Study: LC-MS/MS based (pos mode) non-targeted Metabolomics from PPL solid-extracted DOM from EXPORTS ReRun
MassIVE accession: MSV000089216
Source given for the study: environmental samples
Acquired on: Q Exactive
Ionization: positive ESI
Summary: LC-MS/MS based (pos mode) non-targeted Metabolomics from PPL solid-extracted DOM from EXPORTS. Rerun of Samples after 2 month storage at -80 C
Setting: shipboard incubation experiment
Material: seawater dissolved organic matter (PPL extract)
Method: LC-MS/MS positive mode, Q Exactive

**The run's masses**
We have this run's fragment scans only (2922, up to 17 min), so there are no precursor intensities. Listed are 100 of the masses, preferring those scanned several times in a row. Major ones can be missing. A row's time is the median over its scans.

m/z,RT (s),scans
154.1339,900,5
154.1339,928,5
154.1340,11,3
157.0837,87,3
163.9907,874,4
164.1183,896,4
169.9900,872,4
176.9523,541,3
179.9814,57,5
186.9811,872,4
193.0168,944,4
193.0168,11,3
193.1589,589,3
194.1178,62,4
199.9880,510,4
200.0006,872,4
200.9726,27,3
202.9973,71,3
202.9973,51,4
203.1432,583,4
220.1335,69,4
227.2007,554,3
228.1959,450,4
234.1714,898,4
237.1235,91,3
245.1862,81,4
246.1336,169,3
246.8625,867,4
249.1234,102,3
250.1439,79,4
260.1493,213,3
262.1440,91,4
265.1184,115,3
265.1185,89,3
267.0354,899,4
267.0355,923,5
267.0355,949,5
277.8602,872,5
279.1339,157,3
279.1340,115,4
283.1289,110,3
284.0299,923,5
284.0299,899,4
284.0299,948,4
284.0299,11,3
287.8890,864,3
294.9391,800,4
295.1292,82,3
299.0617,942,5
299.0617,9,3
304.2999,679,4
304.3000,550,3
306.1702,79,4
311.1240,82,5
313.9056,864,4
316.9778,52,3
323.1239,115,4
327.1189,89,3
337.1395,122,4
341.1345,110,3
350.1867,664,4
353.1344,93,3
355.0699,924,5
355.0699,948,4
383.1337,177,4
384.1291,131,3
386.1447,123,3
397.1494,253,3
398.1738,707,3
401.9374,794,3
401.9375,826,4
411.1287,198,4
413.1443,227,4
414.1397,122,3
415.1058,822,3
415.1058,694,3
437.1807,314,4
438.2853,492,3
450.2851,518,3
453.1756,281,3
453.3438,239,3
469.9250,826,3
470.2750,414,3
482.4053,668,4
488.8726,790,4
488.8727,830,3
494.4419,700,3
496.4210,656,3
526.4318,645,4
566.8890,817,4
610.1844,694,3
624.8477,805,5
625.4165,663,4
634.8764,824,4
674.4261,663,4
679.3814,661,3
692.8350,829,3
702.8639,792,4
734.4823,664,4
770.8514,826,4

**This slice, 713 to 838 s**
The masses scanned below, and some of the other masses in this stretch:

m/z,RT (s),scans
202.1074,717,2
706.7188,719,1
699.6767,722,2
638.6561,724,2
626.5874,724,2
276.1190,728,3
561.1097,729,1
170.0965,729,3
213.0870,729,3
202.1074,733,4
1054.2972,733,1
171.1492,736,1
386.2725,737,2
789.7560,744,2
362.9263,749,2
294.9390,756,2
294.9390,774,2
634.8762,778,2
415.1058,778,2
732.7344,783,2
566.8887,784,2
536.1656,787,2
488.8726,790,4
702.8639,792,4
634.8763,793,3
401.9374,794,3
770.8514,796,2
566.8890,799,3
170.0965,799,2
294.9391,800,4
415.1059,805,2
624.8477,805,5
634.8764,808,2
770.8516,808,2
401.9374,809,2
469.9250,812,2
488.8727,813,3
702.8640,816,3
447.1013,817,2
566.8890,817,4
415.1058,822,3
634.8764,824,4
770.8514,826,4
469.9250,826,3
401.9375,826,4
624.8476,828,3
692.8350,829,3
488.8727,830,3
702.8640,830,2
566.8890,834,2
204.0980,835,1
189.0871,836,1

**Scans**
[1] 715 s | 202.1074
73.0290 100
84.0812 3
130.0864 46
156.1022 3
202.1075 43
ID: Ion formula C9H16NO4+; adduct and structure open. Confidence 0.99. Class: Carboxylic acids and derivatives.
Peak assignments: 73.0290: C3H5O2+ (C6H11NO2 lost); 130.0864: C6H12NO2+ (C3H4O2 lost); 202.1075: precursor

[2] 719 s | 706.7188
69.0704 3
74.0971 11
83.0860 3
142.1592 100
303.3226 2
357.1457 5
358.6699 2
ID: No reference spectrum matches. Candidate ion formulas, none certain: C45H92N3O2+, score 0.56. If C45H92N3O2+: peaks explained: 142.1592 C9H20N+, 74.0971 C4H12N+.

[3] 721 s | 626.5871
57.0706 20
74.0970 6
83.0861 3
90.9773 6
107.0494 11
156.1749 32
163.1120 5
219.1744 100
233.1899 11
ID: Precursor ion composition C42H76NO2+; no structure assigned.
Peak assignments: 57.0706: C4H9+; 74.0970: C4H12N+; 107.0494: C7H7O+; 156.1749: C10H22N+; 163.1120: C11H15O+; 219.1744: C15H23O+; 233.1899: C16H25O+

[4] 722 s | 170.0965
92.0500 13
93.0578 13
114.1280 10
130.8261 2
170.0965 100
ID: Ion formula C12H12N+; adduct and structure open. Confidence 1.00. Class: Benzene and substituted derivatives.
Peak assignments: 92.0500: C6H6N+ (C6H6 lost); 93.0578: C6H7N+•; 170.0965: precursor

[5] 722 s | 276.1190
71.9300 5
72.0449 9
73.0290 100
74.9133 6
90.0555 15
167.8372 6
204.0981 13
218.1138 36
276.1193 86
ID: Ion formula C10H18N3O6+; adduct and structure open. Confidence 0.96.
Peak assignments: 72.0449: C3H6NO+; 73.0290: C3H5O2+; 90.0555: C3H8NO2+ (C7H10N2O4 lost); 204.0981: C7H14N3O4+ (C3H4O2 lost); 218.1138: C8H16N3O4+ (C2H2O2 lost); 276.1193: precursor

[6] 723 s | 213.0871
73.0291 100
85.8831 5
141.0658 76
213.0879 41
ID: Ion C9H13N2O4+, likely [M+H]+ of C9H12N2O4; structure open. Confidence 0.93.
Peak assignments: 73.0291: C3H5O2+ (C6H8N2O2 lost); 141.0658: C6H9N2O2+ (C3H4O2 lost); 213.0879: precursor

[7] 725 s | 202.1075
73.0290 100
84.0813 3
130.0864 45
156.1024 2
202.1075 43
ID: Ion formula C9H16NO4+; adduct and structure open. Confidence 0.99.
Peak assignments: 73.0290: C3H5O2+ (C6H11NO2 lost); 130.0864: C6H12NO2+ (C3H4O2 lost); 202.1075: precursor

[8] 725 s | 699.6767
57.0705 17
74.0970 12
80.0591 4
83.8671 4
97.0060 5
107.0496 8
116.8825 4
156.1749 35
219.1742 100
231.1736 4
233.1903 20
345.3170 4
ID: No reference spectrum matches. Formula: undetermined. Low-mass fragments fit 156.1749 C10H22N+, 107.0496 C7H7O+, 74.0970 C4H12N+, 57.0705 C4H9+.

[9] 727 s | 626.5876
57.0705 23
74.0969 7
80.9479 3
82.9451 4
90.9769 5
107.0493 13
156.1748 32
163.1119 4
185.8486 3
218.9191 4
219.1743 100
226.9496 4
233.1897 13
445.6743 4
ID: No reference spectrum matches. Formula: undetermined. Low-mass fragments fit 156.1748 C10H22N+, 107.0493 C7H7O+, 74.0969 C4H12N+.

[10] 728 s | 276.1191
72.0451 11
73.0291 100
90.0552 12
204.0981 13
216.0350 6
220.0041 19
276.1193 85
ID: Ion formula C10H18N3O6+; adduct and structure open. Confidence 0.96.
Peak assignments: 72.0451: C3H6NO+; 73.0291: C3H5O2+; 90.0552: C3H8NO2+ (C7H10N2O4 lost); 204.0981: C7H14N3O4+ (C3H4O2 lost); 276.1193: precursor

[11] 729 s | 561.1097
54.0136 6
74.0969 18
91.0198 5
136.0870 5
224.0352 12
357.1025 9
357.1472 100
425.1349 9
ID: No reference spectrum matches. Formula: undetermined. Low-mass fragments fit 136.0870 C7H10N3+, 74.0969 C4H12N+.

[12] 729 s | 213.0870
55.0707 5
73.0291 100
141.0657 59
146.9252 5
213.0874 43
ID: Ion C9H13N2O4+, likely [M+H]+ of C9H12N2O4; structure open. Confidence 0.92.
Peak assignments: 73.0291: C3H5O2+ (C6H8N2O2 lost); 141.0657: C6H9N2O2+ (C3H4O2 lost); 213.0874: precursor

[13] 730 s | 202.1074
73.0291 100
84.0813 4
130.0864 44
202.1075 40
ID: Ion formula C9H16NO4+; adduct and structure open. Confidence 0.99. Class: Carboxylic acids and derivatives.
Peak assignments: 73.0291: C3H5O2+ (C6H11NO2 lost); 130.0864: C6H12NO2+ (C3H4O2 lost); 202.1075: precursor

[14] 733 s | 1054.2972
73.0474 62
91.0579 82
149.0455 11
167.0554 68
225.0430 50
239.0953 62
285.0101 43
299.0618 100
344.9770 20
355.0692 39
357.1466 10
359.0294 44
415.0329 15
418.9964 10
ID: Reads as siloxane background ion. Confidence 0.95.

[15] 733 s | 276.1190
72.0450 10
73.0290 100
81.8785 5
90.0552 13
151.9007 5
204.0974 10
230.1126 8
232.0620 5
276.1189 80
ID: Ion formula C10H18N3O6+; adduct and structure open. Confidence 0.96.
Peak assignments: 72.0450: C3H6NO+; 73.0290: C3H5O2+; 90.0552: C3H8NO2+ (C7H10N2O4 lost); 276.1189: precursor

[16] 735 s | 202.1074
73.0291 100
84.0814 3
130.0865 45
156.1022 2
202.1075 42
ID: Ion formula C9H16NO4+; adduct and structure open. Confidence 0.99. Class: Carboxylic acids and derivatives.
Peak assignments: 73.0291: C3H5O2+ (C6H11NO2 lost); 130.0865: C6H12NO2+ (C3H4O2 lost); 202.1075: precursor

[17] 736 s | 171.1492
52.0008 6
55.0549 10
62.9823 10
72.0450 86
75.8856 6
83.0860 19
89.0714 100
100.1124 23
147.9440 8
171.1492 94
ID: Ion C9H19N2O+, likely [M+H]+ of C9H18N2O; structure open. Confidence 0.93.
Peak assignments: 55.0549: C4H7+ (C5H12N2O lost); 72.0450: C3H6NO+ (C6H13N lost); 83.0860: C6H11+ (C3H8N2O lost); 89.0714: C3H9N2O+ (C6H10 lost); 100.1124: C6H14N+ (C3H5NO lost); 171.1492: precursor

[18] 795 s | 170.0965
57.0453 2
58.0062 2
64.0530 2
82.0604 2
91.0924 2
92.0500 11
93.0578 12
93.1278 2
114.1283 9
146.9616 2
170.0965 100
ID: Ion formula C12H12N+; adduct and structure open. Confidence 0.98. Class: Benzene and substituted derivatives. This scan alone may not settle the call.
Peak assignments: 92.0500: C6H6N+ (C6H6 lost); 93.0578: C6H7N+•; 170.0965: precursor

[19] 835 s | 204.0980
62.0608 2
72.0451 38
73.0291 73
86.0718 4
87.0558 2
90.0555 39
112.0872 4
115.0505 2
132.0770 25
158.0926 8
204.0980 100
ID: Tentative composition C7H14N3O4+. Confidence 0.82.
Peak assignments: 72.0451: C3H6NO+ (C4H8N2O3 lost); 73.0291: C3H5O2+ (C4H9N3O2 lost); 86.0718: C3H8N3+ (C4H6O4 lost); 90.0555: C3H8NO2+ (C4H6N2O2 lost); 112.0872: C5H10N3+ (C2H4O4 lost); 132.0770: C4H10N3O2+ (C3H4O2 lost); 158.0926: C6H12N3O2+ (CH2O2 lost); 204.0980: precursor

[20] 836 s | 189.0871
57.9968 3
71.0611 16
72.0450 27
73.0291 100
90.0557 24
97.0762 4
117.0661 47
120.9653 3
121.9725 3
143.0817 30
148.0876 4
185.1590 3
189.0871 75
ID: Ion formula C7H13N2O4+; adduct and structure open. Confidence 0.98. Class: Carboxylic acids and derivatives.
Peak assignments: 71.0611: C3H7N2+ (C4H6O4 lost); 72.0450: C3H6NO+ (C4H7NO3 lost); 73.0291: C3H5O2+ (C4H8N2O2 lost); 90.0557: C3H8NO2+ (C4H5NO2 lost); 97.0762: C5H9N2+ (C2H4O4 lost); 117.0661: C4H9N2O2+ (C3H4O2 lost); 143.0817: C6H11N2O2+ (CH2O2 lost); 189.0871: precursor

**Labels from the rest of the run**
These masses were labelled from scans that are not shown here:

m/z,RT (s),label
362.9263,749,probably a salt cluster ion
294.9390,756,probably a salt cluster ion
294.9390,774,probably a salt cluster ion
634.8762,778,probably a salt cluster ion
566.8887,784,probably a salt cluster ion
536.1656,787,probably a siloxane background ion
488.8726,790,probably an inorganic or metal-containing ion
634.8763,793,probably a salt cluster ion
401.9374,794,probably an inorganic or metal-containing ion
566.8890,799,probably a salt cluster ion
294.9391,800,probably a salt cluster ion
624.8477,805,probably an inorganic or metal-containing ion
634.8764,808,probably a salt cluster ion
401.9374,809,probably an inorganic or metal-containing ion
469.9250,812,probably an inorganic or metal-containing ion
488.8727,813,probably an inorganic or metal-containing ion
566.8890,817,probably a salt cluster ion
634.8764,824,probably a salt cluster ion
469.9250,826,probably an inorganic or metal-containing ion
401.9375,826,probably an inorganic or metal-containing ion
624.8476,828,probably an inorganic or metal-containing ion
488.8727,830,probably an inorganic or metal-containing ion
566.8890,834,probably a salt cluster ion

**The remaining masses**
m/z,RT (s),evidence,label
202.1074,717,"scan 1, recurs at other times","C9H16NO4+ (perhaps background, or a peak's tail)"
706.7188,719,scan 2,unassigned
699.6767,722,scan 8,unassigned
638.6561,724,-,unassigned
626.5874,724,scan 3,C42H76NO2+
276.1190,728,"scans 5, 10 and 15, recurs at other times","C10H18N3O6+ (perhaps background, or a peak's tail)"
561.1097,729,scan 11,unassigned
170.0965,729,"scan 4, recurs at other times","C12H12N+ (perhaps background, or a peak's tail)"
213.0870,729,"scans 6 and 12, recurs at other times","probably C9H12N2O4 [M+H]+ (perhaps background, or a peak's tail)"
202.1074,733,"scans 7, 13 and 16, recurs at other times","C9H16NO4+ (perhaps background, or a peak's tail)"
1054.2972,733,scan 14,probably a siloxane background ion
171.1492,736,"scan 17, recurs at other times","probably C9H18N2O [M+H]+ (perhaps background, or a peak's tail)"
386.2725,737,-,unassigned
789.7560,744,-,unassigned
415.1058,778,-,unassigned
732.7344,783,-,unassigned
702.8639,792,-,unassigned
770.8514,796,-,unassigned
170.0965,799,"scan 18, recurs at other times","probably C12H12N+ (perhaps background, or a peak's tail)"
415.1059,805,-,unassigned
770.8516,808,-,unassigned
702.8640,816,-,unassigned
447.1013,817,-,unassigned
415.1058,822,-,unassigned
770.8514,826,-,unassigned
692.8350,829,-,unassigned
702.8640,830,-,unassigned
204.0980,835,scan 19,tentatively C7H14N3O4+
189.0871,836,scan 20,C7H13N2O4+